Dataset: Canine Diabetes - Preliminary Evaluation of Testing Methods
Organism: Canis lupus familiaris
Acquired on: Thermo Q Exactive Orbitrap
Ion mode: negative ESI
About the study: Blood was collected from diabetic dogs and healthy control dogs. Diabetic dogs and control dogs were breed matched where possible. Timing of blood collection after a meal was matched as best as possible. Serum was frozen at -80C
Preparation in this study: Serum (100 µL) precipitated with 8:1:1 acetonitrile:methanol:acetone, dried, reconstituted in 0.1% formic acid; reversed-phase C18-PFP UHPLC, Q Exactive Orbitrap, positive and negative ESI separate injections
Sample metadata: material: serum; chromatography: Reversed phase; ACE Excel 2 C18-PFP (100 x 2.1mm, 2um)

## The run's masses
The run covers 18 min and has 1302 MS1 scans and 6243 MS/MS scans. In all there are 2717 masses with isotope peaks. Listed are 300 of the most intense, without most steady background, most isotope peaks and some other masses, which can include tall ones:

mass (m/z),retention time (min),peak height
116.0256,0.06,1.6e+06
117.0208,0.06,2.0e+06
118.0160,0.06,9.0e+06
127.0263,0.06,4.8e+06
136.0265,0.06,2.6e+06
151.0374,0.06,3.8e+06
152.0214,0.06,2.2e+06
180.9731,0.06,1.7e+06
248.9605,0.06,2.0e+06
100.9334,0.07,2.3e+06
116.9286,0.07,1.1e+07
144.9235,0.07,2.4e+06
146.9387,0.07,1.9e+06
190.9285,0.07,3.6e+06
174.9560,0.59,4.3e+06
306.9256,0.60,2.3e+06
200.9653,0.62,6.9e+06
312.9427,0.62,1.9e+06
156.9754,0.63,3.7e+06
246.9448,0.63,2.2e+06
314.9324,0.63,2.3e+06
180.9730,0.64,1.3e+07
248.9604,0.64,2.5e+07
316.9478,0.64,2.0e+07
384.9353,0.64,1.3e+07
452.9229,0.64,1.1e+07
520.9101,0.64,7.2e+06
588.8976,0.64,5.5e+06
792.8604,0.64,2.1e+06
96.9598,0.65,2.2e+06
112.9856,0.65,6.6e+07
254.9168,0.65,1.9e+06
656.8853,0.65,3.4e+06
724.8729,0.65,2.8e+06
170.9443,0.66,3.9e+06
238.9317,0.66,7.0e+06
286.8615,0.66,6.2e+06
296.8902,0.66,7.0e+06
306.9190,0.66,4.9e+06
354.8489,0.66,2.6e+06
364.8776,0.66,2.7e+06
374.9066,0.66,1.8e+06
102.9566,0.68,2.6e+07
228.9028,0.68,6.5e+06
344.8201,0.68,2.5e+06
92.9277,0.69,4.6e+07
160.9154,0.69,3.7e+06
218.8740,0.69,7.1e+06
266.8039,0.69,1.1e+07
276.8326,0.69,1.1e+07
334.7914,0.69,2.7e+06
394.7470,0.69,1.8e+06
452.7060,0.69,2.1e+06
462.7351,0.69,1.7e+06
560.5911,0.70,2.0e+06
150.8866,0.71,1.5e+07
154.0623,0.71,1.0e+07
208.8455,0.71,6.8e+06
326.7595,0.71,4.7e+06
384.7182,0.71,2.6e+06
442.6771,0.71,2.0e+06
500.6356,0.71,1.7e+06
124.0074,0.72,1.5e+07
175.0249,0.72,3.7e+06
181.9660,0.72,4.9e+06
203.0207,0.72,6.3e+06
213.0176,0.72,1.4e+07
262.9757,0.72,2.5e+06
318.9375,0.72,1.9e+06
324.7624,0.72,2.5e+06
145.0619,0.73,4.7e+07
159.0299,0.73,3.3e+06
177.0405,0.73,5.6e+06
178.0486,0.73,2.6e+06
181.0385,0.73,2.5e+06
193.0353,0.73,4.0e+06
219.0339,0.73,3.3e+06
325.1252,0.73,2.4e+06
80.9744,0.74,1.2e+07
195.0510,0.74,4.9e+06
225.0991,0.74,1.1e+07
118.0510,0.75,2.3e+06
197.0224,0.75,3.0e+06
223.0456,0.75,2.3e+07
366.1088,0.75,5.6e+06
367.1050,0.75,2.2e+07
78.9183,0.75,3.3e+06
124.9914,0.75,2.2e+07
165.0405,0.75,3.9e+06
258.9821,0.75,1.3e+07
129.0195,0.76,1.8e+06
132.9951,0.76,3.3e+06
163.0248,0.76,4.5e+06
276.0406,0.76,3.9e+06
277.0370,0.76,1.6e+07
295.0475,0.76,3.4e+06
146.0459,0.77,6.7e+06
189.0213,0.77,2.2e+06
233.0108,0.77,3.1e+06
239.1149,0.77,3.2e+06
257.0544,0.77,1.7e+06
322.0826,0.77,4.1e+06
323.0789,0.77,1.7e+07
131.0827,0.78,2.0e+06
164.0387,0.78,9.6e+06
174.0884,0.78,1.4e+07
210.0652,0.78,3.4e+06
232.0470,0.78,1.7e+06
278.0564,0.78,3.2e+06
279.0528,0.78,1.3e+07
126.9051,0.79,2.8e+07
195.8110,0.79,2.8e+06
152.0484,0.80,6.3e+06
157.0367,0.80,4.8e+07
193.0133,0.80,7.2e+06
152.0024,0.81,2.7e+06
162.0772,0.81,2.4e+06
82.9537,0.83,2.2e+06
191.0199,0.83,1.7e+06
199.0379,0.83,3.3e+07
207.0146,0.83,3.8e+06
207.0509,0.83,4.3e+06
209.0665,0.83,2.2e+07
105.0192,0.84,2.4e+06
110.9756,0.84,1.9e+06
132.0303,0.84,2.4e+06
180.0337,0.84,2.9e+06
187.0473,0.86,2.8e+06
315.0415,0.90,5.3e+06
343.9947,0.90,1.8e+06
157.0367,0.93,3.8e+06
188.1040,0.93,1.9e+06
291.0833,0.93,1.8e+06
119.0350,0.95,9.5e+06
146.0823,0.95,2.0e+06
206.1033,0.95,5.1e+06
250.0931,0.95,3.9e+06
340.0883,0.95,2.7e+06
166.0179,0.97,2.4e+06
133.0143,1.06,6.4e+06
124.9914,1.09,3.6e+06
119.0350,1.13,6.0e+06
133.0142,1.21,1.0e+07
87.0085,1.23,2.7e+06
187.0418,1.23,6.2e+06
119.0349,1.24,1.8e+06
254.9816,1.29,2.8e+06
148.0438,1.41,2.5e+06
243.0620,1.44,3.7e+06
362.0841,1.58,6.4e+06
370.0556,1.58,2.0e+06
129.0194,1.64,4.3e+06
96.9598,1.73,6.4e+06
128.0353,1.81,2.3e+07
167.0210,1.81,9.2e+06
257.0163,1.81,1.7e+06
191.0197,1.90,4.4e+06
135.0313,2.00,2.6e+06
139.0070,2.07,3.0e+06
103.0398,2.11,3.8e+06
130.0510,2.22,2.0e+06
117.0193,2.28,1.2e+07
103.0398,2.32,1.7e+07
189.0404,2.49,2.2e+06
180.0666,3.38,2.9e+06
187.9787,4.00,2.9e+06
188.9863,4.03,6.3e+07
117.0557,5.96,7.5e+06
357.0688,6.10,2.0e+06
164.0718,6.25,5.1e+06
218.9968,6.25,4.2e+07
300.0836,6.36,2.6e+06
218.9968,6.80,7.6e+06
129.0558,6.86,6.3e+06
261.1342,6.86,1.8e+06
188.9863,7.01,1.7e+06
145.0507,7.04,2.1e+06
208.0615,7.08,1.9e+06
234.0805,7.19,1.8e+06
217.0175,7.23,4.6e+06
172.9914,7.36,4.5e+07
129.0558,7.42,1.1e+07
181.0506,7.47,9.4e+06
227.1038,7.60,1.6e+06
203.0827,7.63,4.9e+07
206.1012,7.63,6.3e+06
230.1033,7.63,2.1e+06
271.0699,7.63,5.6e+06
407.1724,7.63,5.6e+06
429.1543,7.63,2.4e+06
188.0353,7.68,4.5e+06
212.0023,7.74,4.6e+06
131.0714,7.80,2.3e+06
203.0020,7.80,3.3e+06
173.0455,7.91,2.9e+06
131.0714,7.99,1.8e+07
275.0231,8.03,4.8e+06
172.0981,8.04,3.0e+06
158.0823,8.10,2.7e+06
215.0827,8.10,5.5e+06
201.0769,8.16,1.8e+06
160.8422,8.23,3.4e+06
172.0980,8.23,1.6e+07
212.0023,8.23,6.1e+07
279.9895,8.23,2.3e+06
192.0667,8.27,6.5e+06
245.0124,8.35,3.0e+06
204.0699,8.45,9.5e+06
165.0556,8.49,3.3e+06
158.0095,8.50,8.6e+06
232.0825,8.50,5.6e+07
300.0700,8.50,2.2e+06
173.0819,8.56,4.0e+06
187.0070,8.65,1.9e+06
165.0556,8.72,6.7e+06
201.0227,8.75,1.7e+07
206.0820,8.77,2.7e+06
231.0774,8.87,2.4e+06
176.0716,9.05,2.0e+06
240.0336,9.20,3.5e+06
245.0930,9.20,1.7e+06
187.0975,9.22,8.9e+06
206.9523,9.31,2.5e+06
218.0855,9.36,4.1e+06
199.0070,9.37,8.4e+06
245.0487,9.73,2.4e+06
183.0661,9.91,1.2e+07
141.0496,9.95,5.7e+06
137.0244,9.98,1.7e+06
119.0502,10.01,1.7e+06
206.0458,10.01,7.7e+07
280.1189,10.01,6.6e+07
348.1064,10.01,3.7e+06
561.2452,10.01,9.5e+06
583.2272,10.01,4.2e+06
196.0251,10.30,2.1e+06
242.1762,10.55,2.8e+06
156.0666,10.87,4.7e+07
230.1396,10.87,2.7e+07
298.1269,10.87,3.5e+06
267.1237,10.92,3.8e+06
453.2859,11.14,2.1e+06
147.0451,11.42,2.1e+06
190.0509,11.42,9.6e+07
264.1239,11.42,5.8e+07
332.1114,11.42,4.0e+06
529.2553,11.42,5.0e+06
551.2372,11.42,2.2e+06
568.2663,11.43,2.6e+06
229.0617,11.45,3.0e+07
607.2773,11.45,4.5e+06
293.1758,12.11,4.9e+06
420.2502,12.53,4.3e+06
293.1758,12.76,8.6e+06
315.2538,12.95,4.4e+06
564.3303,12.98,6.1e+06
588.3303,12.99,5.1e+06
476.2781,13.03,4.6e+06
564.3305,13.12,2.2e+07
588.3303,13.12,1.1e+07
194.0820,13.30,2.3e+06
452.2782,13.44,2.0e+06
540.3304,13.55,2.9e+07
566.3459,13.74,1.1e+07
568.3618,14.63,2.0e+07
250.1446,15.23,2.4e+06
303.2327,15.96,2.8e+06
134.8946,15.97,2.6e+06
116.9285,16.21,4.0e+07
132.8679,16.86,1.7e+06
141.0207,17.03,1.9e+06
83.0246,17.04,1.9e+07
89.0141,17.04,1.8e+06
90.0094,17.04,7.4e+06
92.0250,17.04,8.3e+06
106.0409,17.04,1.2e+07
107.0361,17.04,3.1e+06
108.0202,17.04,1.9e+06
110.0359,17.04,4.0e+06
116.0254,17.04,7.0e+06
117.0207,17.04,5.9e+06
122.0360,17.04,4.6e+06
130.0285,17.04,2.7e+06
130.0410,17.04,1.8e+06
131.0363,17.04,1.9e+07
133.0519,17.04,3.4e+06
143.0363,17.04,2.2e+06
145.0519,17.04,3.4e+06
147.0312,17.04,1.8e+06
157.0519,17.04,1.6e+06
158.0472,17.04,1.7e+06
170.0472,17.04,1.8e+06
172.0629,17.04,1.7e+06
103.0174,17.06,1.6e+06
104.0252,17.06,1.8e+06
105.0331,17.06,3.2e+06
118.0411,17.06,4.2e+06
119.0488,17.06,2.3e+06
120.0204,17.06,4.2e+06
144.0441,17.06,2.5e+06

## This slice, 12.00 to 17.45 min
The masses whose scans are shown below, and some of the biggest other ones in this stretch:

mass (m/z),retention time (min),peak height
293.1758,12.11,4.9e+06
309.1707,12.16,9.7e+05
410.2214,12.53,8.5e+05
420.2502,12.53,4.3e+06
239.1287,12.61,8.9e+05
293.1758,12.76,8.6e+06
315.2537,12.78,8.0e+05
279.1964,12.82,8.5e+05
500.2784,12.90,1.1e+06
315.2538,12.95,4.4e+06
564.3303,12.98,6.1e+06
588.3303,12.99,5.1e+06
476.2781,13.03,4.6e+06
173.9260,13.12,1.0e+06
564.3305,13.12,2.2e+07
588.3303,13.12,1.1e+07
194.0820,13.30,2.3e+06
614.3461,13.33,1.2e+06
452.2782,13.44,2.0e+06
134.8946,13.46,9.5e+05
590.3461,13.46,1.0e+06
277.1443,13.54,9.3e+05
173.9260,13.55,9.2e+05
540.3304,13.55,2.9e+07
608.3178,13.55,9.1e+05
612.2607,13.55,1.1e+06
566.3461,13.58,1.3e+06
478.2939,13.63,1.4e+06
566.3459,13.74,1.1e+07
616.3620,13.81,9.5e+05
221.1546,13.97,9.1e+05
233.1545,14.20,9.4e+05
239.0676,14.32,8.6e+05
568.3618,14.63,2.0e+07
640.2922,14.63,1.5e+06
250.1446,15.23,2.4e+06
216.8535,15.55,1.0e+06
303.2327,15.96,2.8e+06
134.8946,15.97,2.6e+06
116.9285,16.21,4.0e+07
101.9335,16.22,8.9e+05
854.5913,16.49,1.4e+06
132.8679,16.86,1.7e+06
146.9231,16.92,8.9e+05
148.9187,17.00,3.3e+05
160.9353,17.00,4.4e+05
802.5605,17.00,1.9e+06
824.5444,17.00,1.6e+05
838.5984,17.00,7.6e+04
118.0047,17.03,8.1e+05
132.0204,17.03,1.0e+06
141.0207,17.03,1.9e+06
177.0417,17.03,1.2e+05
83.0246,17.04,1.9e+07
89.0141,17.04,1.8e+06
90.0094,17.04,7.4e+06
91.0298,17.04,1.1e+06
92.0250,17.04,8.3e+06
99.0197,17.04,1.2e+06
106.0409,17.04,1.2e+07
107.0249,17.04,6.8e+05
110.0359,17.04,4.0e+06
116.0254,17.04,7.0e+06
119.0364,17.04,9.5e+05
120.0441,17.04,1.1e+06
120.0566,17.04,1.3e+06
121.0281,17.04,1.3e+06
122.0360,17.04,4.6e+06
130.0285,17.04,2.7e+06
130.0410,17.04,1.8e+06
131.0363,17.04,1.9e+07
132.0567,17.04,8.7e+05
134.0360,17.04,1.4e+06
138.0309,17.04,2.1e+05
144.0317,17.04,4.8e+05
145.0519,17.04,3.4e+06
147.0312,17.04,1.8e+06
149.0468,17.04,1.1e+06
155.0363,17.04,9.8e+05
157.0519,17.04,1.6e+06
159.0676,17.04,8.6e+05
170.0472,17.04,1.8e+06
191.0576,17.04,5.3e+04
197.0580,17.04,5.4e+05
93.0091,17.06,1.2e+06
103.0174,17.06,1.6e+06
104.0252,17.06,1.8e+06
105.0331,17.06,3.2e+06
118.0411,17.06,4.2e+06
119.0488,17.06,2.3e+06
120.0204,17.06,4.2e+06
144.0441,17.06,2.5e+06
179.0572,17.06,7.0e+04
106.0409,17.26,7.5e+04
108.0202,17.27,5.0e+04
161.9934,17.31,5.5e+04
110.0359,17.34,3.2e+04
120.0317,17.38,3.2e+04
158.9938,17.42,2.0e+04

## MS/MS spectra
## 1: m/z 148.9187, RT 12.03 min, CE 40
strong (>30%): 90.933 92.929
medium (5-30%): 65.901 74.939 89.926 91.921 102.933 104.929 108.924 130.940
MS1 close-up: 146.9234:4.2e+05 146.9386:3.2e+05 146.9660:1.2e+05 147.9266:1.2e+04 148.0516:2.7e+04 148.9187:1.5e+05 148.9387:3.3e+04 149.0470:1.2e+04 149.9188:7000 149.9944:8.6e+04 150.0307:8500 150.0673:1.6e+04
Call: Likely inorganic or metal-containing ion. Estimated probability 0.80.

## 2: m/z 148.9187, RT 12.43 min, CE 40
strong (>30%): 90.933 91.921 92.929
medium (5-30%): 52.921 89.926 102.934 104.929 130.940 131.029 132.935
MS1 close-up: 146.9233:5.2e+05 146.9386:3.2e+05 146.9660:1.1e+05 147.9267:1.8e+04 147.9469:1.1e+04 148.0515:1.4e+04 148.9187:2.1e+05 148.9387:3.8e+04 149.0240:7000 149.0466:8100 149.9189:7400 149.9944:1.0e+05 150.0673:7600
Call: Likely inorganic or metal-containing ion. Estimated probability 0.80.

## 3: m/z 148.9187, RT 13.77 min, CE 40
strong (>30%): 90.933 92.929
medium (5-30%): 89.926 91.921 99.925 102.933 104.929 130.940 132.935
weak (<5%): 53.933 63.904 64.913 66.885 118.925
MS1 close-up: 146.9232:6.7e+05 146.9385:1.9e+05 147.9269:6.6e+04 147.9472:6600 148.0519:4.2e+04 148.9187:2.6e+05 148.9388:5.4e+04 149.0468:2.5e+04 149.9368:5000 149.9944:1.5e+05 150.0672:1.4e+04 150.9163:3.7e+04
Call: Likely inorganic or metal-containing ion. Estimated probability 0.80.

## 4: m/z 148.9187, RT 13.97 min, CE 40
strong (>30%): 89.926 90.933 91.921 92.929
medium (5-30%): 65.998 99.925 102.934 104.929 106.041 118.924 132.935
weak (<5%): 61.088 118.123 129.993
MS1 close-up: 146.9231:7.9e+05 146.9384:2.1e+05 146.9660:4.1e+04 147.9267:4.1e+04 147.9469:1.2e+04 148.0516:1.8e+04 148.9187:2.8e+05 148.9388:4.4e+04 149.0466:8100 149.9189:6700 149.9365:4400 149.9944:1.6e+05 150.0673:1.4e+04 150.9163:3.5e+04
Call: Likely inorganic or metal-containing ion. Estimated probability 0.80.

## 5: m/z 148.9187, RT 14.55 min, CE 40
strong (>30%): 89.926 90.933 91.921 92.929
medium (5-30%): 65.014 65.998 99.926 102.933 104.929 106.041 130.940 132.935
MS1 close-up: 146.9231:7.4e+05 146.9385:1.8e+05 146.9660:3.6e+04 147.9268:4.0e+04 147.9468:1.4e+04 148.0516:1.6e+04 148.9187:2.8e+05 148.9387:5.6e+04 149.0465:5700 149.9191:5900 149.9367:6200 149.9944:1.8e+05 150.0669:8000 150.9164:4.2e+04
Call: Likely inorganic or metal-containing ion. Estimated probability 0.80.

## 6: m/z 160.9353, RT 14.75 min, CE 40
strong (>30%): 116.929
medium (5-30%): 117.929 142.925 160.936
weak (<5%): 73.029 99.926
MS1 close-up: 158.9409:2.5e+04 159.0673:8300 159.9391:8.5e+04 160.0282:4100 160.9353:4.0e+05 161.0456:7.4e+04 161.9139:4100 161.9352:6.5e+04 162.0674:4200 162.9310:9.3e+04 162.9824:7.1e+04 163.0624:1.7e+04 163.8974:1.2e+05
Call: Likely inorganic or metal-containing ion. Estimated probability 0.80.

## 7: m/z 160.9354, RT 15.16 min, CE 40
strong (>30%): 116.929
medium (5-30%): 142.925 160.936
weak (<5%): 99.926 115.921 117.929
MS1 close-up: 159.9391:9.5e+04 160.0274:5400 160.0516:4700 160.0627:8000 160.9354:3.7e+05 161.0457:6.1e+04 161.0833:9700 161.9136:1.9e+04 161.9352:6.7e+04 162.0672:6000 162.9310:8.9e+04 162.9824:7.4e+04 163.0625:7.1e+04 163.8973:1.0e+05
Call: Likely inorganic or metal-containing ion. Estimated probability 0.80.

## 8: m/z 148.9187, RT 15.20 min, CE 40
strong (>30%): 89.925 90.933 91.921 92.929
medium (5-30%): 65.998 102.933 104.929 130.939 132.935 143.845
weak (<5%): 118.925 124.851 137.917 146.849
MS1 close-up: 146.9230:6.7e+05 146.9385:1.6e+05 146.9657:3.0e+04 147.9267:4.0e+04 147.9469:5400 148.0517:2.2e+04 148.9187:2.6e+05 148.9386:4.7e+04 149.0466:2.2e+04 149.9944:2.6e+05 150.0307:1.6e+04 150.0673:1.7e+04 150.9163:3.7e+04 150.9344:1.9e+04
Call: Likely inorganic or metal-containing ion. Estimated probability 0.80.

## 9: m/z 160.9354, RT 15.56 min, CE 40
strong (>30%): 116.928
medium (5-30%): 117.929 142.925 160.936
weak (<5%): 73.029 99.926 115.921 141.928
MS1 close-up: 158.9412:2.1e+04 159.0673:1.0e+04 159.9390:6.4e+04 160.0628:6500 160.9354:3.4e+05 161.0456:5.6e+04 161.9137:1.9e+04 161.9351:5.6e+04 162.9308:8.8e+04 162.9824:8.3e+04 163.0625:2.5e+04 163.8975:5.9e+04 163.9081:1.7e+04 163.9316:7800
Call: Likely inorganic or metal-containing ion. Estimated probability 0.80.

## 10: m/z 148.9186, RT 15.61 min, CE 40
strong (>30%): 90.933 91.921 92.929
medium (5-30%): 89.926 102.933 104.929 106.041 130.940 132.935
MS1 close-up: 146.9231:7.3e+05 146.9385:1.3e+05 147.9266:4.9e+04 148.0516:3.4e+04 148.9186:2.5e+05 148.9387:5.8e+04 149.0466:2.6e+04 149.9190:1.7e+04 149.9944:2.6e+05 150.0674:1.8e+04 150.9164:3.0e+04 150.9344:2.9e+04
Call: Likely inorganic or metal-containing ion. Estimated probability 0.80.

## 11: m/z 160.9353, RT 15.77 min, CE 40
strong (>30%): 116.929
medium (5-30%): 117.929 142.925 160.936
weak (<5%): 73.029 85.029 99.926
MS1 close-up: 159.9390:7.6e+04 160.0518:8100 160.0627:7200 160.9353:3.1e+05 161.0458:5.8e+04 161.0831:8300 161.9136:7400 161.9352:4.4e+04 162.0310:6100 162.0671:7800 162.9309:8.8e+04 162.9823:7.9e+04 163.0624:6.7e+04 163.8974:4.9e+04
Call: Likely inorganic or metal-containing ion. Estimated probability 0.80.

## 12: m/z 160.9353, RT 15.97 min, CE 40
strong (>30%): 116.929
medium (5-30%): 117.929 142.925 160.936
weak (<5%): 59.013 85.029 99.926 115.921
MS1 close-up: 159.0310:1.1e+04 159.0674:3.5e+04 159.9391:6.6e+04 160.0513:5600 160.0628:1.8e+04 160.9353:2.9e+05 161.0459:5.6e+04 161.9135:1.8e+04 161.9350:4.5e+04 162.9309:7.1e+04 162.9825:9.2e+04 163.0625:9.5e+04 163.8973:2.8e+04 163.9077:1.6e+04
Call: Likely inorganic or metal-containing ion. Estimated probability 0.80.

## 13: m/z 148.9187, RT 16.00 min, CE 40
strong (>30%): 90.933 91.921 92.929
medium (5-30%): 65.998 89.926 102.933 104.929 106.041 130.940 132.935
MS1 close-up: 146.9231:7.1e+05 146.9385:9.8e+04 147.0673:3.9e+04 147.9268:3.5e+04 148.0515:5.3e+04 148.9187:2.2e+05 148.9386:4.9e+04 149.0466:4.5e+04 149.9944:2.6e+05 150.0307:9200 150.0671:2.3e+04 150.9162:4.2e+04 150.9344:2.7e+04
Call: Likely inorganic or metal-containing ion. Estimated probability 0.80.

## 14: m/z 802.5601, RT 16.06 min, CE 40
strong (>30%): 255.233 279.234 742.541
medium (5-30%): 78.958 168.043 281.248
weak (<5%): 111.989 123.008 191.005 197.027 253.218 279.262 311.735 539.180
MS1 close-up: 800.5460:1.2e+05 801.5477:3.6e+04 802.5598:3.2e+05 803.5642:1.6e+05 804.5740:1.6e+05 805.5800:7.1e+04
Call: Lipid: PC 16:0_18:2 (C42H80NO8P, [M+HCOO]-). Chain lengths come from the fragments; sn-positions and double-bond positions are open.
Annotated peaks:
742.541 = C41H77NO8P-
281.248 = C18H33O2-
279.234 = C18H31O2-
255.233 = C16H31O2-
253.218 = C16H29O2-
168.043 = C4H11NO4P-
78.958 = O3P-

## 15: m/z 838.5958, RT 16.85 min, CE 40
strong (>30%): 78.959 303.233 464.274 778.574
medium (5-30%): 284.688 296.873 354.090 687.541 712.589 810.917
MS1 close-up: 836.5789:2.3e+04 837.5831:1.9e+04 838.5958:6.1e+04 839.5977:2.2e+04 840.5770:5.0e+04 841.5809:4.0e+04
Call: Likely the lipid PC O-38:5 (C46H84NO7P, [M+HCOO]-). Estimated probability 0.74.
Annotated peaks:
778.574 = C45H81NO7P-
712.589 = C45H78NO5-
354.090 = C19H17NO4P-
303.233 = C20H31O2-
78.959 = O3P-

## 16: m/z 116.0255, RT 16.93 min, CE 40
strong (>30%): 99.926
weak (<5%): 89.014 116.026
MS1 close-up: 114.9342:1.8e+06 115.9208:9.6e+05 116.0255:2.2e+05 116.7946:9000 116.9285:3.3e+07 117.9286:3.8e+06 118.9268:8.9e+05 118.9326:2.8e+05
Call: The ion is C6H2N3-. A better scan would help confirm this. Some main peaks are unassigned, so the spectrum may be mixed. The spectrum may be mixed.

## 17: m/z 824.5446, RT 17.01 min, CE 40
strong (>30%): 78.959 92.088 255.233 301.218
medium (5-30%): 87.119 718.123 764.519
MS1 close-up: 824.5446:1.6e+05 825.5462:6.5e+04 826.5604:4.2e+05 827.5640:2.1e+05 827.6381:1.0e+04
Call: This mass peaks at the same time as that of scan 14, and the two masses fit one molecule, C42H80NO8P, as [M+HCOO]- there and [M-H+HCOONa]- here. Going by this scan only: Tentatively the lipid PC 36:5 (C44H78NO8P, [M+HCOO]-). Estimated probability 0.52.
Annotated peaks:
301.218 = C20H29O2-
255.233 = C16H31O2-
87.119 = C6H15-
78.959 = O3P-

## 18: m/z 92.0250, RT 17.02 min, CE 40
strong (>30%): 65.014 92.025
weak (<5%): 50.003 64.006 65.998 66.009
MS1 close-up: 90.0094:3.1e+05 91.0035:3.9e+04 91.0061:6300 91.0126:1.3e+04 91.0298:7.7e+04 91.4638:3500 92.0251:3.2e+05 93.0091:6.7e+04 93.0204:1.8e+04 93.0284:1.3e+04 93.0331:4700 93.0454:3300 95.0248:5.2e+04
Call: Likely formula C4H3N3 ([M-H]-, ion C4H2N3-). Estimated probability 0.97.
Annotated peaks:
92.025 = precursor
65.014 = C3HN2-

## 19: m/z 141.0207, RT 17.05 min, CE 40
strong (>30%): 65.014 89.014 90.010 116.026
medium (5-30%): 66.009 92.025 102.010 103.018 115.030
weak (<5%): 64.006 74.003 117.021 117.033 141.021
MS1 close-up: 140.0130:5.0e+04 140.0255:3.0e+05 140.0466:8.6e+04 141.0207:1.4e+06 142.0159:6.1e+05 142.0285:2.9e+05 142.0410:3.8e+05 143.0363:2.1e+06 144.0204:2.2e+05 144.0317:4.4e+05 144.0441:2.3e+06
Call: The ion is C7HN4-. Another ion of the same compound would help confirm this.

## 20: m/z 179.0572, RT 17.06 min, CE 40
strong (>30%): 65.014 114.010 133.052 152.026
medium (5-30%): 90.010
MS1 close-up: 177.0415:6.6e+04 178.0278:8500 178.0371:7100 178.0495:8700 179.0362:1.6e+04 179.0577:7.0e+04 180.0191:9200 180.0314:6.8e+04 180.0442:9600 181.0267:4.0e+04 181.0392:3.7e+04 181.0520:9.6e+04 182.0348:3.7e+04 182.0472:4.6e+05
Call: Ion formula probably C7H7N4O2-. Estimated probability 0.80.
Annotated peaks:
133.052 = C6H5N4-
90.010 = C4N3-
65.014 = C3HN2-

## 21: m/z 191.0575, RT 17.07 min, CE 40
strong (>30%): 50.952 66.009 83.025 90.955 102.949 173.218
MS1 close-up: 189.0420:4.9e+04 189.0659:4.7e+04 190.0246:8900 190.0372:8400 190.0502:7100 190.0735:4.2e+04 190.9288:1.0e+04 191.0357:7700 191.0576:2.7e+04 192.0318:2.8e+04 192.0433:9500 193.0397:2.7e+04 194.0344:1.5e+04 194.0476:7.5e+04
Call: Ion formula probably C8H7N4O2-. Another ion of the same compound would help confirm this. Some main peaks are unassigned, so the spectrum may be mixed.

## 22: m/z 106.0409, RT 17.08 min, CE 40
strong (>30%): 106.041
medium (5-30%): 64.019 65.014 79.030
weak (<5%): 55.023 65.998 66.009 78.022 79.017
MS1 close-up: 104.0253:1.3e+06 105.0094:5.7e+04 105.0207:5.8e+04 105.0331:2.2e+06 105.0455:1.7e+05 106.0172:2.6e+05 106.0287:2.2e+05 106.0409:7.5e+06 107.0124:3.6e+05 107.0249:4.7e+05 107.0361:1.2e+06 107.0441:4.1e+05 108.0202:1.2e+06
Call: Likely formula C5H5N3 ([M-H]-, ion C5H4N3-). Estimated probability 0.97.
Annotated peaks:
106.041 = precursor
79.030 = C4H3N2-
65.014 = C3HN2-
64.019 = C4H2N-

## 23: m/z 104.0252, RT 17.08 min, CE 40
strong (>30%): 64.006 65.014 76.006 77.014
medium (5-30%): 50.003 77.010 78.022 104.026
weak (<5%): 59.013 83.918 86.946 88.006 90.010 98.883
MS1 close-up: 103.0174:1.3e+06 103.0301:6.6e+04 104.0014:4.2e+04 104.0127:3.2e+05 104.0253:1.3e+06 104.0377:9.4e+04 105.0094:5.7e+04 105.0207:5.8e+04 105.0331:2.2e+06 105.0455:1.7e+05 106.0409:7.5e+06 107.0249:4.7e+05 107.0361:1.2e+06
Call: Likely formula C5H5N3O ([M-H-H2O]-, ion C5H2N3-). Another ion of the same compound would help confirm this. Estimated probability 0.81.
Annotated peaks:
104.026 = precursor
77.014 = C4HN2-
76.006 = C4N2-•
65.014 = C3HN2-
64.006 = C3N2-•
50.003 = C3N-

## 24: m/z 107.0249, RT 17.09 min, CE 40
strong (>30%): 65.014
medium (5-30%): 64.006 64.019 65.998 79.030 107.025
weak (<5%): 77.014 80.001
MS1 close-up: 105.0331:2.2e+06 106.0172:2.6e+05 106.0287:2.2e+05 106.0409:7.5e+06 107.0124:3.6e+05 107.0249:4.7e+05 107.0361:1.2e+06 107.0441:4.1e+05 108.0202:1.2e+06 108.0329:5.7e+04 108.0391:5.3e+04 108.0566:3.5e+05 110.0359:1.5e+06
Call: Likely formula C5H4N2O ([M-H]-, ion C5H3N2O-). Estimated probability 0.96.
Structure candidates for C5H4N2O [M-H]-, most likely first:
2-(1-hydroxyethylidene)propanedinitrile, CC(O)=C(C#N)C#N (0.11)
5-methyl-1,2-oxazole-4-carbonitrile, Cc1oncc1C#N (0.04)
none of these (0.85)
Annotated peaks:
107.025 = precursor
79.030 = C4H3N2-
65.998 = C3NO-
65.014 = C3HN2-
64.019 = C4H2N-
64.006 = C3N2-•

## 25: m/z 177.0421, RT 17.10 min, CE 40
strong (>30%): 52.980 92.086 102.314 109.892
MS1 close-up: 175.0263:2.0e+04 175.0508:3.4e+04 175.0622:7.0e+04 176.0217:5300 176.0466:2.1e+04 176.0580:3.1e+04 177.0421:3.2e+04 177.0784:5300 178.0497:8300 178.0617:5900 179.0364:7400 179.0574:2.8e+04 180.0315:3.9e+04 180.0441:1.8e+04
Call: Ion formula probably C7H5N4O2-. A better scan would help confirm this. Some main peaks are unassigned, so the spectrum may be mixed.

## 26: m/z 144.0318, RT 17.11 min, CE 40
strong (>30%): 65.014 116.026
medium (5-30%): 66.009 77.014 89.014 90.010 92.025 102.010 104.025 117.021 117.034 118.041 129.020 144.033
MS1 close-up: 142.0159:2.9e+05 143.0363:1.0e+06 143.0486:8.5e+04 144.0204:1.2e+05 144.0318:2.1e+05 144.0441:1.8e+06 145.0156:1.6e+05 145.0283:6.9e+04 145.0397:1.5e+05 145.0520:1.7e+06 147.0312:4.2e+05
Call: The ion is C6H2N5-. The spectrum may be mixed.

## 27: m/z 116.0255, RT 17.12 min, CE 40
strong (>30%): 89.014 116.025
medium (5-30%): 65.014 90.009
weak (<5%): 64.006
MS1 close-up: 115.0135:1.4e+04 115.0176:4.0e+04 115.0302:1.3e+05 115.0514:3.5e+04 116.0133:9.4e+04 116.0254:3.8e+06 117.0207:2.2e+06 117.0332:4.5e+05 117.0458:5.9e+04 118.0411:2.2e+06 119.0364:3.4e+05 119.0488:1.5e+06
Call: Likely formula C6H3N3 ([M-H]-, ion C6H2N3-). Estimated probability 0.99.
Structure candidates for C6H3N3 [M-H]-, most likely first:
prop-1-ene-1,1,3-tricarbonitrile, N#CCC=C(C#N)C#N (0.12)
1H-pyrrole-3,4-dicarbonitrile, N#Cc1c[nH]cc1C#N (0.03)
1H-pyrrole-2,3-dicarbonitrile, N#Cc1cc[nH]c1C#N (0.03)
none of these (0.82)
Annotated peaks:
116.025 = precursor
90.009 = C4N3-

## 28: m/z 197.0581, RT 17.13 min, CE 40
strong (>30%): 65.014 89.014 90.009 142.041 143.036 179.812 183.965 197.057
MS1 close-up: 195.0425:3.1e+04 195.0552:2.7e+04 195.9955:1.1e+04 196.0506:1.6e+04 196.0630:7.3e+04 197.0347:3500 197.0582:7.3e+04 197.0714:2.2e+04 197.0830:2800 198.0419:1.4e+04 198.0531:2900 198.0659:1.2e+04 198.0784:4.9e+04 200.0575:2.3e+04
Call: Ion formula probably C9H5N6-. Estimated probability 0.88.
Structure candidates for C9H6N6 [M-H]-, most likely first:
2,4-diamino-6-(cyanomethyl)pyridine-3,5-dicarbonitrile, N#CCc1nc(N)c(C#N)c(N)c1C#N (0.27)
N-pyrimidin-4-yl-5H-pyrrolo[3,4-c]pyrazol-3-imine, c1cc(N=C2N=Nc3c[nH]cc32)ncn1 (0.10)
2-(1-methylpyrazolo[3,4-d]pyrimidin-4-yl)propanedinitrile, Cn1ncc2c(C(C#N)C#N)ncnc21 (0.05)
none of these (0.58)
Annotated peaks:
197.057 = precursor
90.009 = C4N3-
65.014 = C3HN2-

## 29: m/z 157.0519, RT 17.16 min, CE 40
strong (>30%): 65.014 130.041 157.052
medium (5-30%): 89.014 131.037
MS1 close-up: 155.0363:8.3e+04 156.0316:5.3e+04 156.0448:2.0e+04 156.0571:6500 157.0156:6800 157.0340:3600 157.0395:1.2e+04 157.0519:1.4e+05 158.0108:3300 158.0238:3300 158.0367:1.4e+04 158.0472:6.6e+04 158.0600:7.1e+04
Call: Likely formula C8H6N4 ([M-H]-, ion C8H5N4-). Estimated probability 0.94.
Structure candidates for C8H6N4 [M-H]-, most likely first:
5,6-dimethylpyrazine-2,3-dicarbonitrile, Cc1nc(C#N)c(C#N)nc1C (0.14)
none of these (0.86)
Annotated peaks:
157.052 = precursor
130.041 = C7H4N3-
65.014 = C3HN2-

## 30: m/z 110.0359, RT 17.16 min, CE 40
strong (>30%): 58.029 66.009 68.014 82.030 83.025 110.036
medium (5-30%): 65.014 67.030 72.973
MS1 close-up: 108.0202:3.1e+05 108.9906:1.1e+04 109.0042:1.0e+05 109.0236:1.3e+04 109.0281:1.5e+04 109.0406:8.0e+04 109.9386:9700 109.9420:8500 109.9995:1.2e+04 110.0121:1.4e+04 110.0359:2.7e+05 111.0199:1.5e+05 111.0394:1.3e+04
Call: Likely formula C4H5N3O ([M-H]-, ion C4H4N3O-). Estimated probability 0.99.
Structure candidates for C4H5N3O [M-H]-, most likely first:
N-[(E)-cyanomethylideneamino]acetamide, CC(=O)NN=CC#N (0.28)
N-(cyanoiminomethyl)acetamide, CC(=O)NC=NC#N (0.04)
none of these (0.68)
Annotated peaks:
110.036 = precursor
83.025 = C3H3N2O-
68.014 = C3H2NO-
67.030 = C3H3N2-
65.014 = C3HN2-

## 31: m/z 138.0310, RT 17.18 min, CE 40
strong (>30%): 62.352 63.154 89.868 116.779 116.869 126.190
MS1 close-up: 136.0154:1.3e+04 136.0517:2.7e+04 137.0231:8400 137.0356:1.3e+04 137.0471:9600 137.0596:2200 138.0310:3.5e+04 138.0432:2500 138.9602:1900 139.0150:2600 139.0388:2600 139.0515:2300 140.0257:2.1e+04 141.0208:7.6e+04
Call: Comes out with scan 18, and together they fit one molecule, C4H3N3, as [M-H]- there and [M+HCOO]- here. That would make the ion C5H4N3O2-.

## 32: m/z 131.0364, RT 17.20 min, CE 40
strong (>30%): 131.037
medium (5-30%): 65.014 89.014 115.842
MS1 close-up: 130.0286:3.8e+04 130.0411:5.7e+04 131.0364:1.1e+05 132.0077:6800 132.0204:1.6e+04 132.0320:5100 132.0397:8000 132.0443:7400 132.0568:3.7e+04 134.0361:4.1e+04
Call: The ion is C6H3N4-. Estimated probability 1.00.
Annotated peaks:
131.037 = precursor
65.014 = C3HN2-

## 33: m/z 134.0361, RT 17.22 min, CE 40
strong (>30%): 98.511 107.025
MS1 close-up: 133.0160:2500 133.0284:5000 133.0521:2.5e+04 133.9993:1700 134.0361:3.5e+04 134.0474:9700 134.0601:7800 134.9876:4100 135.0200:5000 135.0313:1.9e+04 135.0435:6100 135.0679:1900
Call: The ion is C6H4N3O-. Another ion of the same compound would help confirm this. Estimated probability 0.98.
Annotated peaks:
107.025 = C5H3N2O-

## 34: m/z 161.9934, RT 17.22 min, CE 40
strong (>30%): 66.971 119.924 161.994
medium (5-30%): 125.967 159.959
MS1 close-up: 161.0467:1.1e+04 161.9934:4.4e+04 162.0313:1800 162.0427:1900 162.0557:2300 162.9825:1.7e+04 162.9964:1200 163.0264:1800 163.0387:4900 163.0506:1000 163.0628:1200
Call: Likely inorganic or metal-containing ion. Estimated probability 0.65.

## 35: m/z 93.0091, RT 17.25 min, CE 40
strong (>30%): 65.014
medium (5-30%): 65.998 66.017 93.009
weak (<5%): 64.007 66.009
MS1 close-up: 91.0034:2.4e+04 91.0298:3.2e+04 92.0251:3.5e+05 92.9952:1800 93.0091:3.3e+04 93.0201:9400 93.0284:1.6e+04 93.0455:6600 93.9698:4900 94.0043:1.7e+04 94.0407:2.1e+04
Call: Likely formula C4H2N2O ([M-H]-, ion C4HN2O-). Estimated probability 0.95.
Structure candidates for C4H2N2O [M-H]-, most likely first:
2-(hydroxymethylidene)propanedinitrile, N#CC(C#N)=CO (0.40)
none of these (0.60)
Annotated peaks:
93.009 = precursor
65.998 = C3NO-
65.014 = C3HN2-

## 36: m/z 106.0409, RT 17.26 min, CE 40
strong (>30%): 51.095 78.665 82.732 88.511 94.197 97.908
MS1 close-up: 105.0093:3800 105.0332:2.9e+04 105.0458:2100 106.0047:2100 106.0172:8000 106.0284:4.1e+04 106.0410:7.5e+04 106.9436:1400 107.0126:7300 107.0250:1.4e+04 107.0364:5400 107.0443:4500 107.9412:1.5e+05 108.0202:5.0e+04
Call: The ion is C5H4N3-. A better scan would help confirm this. Some main peaks are unassigned, so the spectrum may be mixed.

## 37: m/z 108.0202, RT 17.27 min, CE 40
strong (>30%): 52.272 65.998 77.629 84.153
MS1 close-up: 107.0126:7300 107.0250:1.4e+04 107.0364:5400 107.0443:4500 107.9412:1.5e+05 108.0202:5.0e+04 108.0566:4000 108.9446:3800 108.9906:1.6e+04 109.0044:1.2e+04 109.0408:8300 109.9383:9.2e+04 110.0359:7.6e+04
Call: Ion formula probably C4H2N3O-. A better scan would help confirm this. The spectrum may be mixed.

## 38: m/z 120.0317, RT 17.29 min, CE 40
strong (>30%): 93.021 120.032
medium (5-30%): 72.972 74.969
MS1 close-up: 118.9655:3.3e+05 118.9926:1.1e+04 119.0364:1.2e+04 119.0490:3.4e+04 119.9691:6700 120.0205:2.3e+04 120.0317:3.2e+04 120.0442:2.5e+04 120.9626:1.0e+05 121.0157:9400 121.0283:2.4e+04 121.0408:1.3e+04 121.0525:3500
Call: The ion is C4H2N5-. The spectrum may be mixed.

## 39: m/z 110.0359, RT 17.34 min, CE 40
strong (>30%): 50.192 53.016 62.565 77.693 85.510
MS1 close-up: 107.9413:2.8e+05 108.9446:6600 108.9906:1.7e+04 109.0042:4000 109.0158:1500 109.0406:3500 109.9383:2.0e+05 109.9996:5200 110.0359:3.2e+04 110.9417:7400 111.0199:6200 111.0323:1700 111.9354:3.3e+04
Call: The ion is C4H4N3O-. A better scan would help confirm this. The spectrum may be mixed.

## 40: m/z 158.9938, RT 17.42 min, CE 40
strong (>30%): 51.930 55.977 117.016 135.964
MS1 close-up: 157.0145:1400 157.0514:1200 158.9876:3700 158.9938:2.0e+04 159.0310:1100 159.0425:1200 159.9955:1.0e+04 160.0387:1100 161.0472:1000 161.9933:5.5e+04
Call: Likely inorganic or metal-containing ion. Estimated probability 0.65.

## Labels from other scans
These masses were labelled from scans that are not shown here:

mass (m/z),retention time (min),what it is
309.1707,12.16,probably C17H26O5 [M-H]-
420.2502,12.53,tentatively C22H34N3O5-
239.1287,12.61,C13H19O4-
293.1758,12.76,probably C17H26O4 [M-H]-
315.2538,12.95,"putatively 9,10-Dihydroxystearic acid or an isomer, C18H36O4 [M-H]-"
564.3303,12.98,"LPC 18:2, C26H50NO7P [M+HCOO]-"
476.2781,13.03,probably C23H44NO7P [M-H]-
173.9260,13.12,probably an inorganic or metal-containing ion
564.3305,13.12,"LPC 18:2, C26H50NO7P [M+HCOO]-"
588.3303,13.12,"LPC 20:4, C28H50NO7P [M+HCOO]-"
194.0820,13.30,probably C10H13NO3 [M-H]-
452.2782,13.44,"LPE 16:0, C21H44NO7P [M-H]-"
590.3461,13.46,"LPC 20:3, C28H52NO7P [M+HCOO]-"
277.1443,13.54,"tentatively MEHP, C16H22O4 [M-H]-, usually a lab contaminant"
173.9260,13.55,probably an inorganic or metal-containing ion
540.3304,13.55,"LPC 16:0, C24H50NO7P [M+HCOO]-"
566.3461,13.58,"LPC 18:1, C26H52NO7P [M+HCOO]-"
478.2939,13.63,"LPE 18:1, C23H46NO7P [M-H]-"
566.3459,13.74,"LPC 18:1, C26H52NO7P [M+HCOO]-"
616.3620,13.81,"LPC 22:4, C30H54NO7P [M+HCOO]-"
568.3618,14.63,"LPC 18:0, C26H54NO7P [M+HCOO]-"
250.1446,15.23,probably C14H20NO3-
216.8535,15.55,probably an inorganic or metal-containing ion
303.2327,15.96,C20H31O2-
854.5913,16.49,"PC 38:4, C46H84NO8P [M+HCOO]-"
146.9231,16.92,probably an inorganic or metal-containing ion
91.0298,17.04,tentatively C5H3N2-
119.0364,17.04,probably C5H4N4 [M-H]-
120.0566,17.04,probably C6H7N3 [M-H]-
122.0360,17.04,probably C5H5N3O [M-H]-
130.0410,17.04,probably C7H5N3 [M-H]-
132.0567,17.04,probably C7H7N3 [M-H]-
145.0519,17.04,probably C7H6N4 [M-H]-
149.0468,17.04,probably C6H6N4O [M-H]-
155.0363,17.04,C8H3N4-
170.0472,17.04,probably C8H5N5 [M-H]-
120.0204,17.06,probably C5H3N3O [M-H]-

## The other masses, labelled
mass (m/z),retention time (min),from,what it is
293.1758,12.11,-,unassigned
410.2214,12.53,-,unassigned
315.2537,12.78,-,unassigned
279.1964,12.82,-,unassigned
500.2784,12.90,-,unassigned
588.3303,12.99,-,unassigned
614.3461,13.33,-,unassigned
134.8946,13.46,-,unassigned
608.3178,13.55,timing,probably [M+HCOO+HCOONa]- of the molecule that gives 540.3304 (LPC 16:0)
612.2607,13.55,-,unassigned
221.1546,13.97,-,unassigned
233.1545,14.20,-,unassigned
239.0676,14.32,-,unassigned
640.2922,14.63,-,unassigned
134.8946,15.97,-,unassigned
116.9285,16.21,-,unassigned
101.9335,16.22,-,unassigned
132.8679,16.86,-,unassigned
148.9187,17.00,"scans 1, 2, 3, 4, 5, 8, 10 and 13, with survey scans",probably an isotope peak of 146.9231
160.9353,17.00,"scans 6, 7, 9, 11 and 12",probably an inorganic or metal-containing ion
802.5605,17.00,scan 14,"PC 16:0_18:2, C42H80NO8P [M+HCOO]-"
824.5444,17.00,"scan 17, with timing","tentatively PC 36:5, C44H78NO8P [M+HCOO]-, though it may just be [M-H+HCOONa]- of the molecule that gives 802.5605 (PC 16:0_18:2)"
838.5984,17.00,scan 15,"likely PC O-38:5, C46H84NO7P [M+HCOO]-"
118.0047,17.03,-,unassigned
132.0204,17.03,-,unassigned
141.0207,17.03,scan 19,probably C7HN4-
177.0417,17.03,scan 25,tentatively C7H5N4O2- (the spectrum may be mixed)
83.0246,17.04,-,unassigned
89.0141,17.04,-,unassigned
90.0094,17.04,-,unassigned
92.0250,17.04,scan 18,probably C4H3N3 [M-H]-
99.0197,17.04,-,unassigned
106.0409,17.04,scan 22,probably C5H5N3 [M-H]-
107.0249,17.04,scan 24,probably C5H4N2O [M-H]-
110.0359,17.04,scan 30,probably C4H5N3O [M-H]-
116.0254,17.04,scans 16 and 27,probably C6H3N3 [M-H]-
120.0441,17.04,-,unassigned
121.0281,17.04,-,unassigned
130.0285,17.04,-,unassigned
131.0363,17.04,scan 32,C6H3N4-
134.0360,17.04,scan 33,probably C6H4N3O-
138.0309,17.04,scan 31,tentatively C5H4N3O2- (the spectrum may be mixed)
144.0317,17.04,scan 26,probably C6H2N5- (the spectrum may be mixed)
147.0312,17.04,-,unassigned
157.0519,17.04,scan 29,probably C8H6N4 [M-H]-
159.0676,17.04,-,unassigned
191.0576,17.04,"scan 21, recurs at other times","tentatively C8H7N4O2- (the spectrum may be mixed) (perhaps background, or a peak's tail)"
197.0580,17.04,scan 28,tentatively C9H5N6-
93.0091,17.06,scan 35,probably C4H2N2O [M-H]-
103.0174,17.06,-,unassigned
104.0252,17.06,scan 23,probably C5H5N3O [M-H-H2O]-
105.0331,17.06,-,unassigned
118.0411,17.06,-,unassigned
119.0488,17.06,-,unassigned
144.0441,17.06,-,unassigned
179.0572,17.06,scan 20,tentatively C7H7N4O2-
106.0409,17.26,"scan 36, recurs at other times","probably C5H4N3- (the spectrum may be mixed) (perhaps background, or a peak's tail)"
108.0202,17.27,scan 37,tentatively C4H2N3O- (the spectrum may be mixed)
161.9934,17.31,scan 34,probably an inorganic or metal-containing ion
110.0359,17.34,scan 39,probably C4H4N3O- (the spectrum may be mixed)
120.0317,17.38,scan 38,probably C4H2N5- (the spectrum may be mixed)
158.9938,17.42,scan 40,probably an inorganic or metal-containing ion

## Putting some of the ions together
- At 13.55 min, 2 masses probably come from one molecule, LPC 16:0 (C24H50NO7P): 540.3304 [M+HCOO]- and 608.3178 [M+HCOO+HCOONa]-.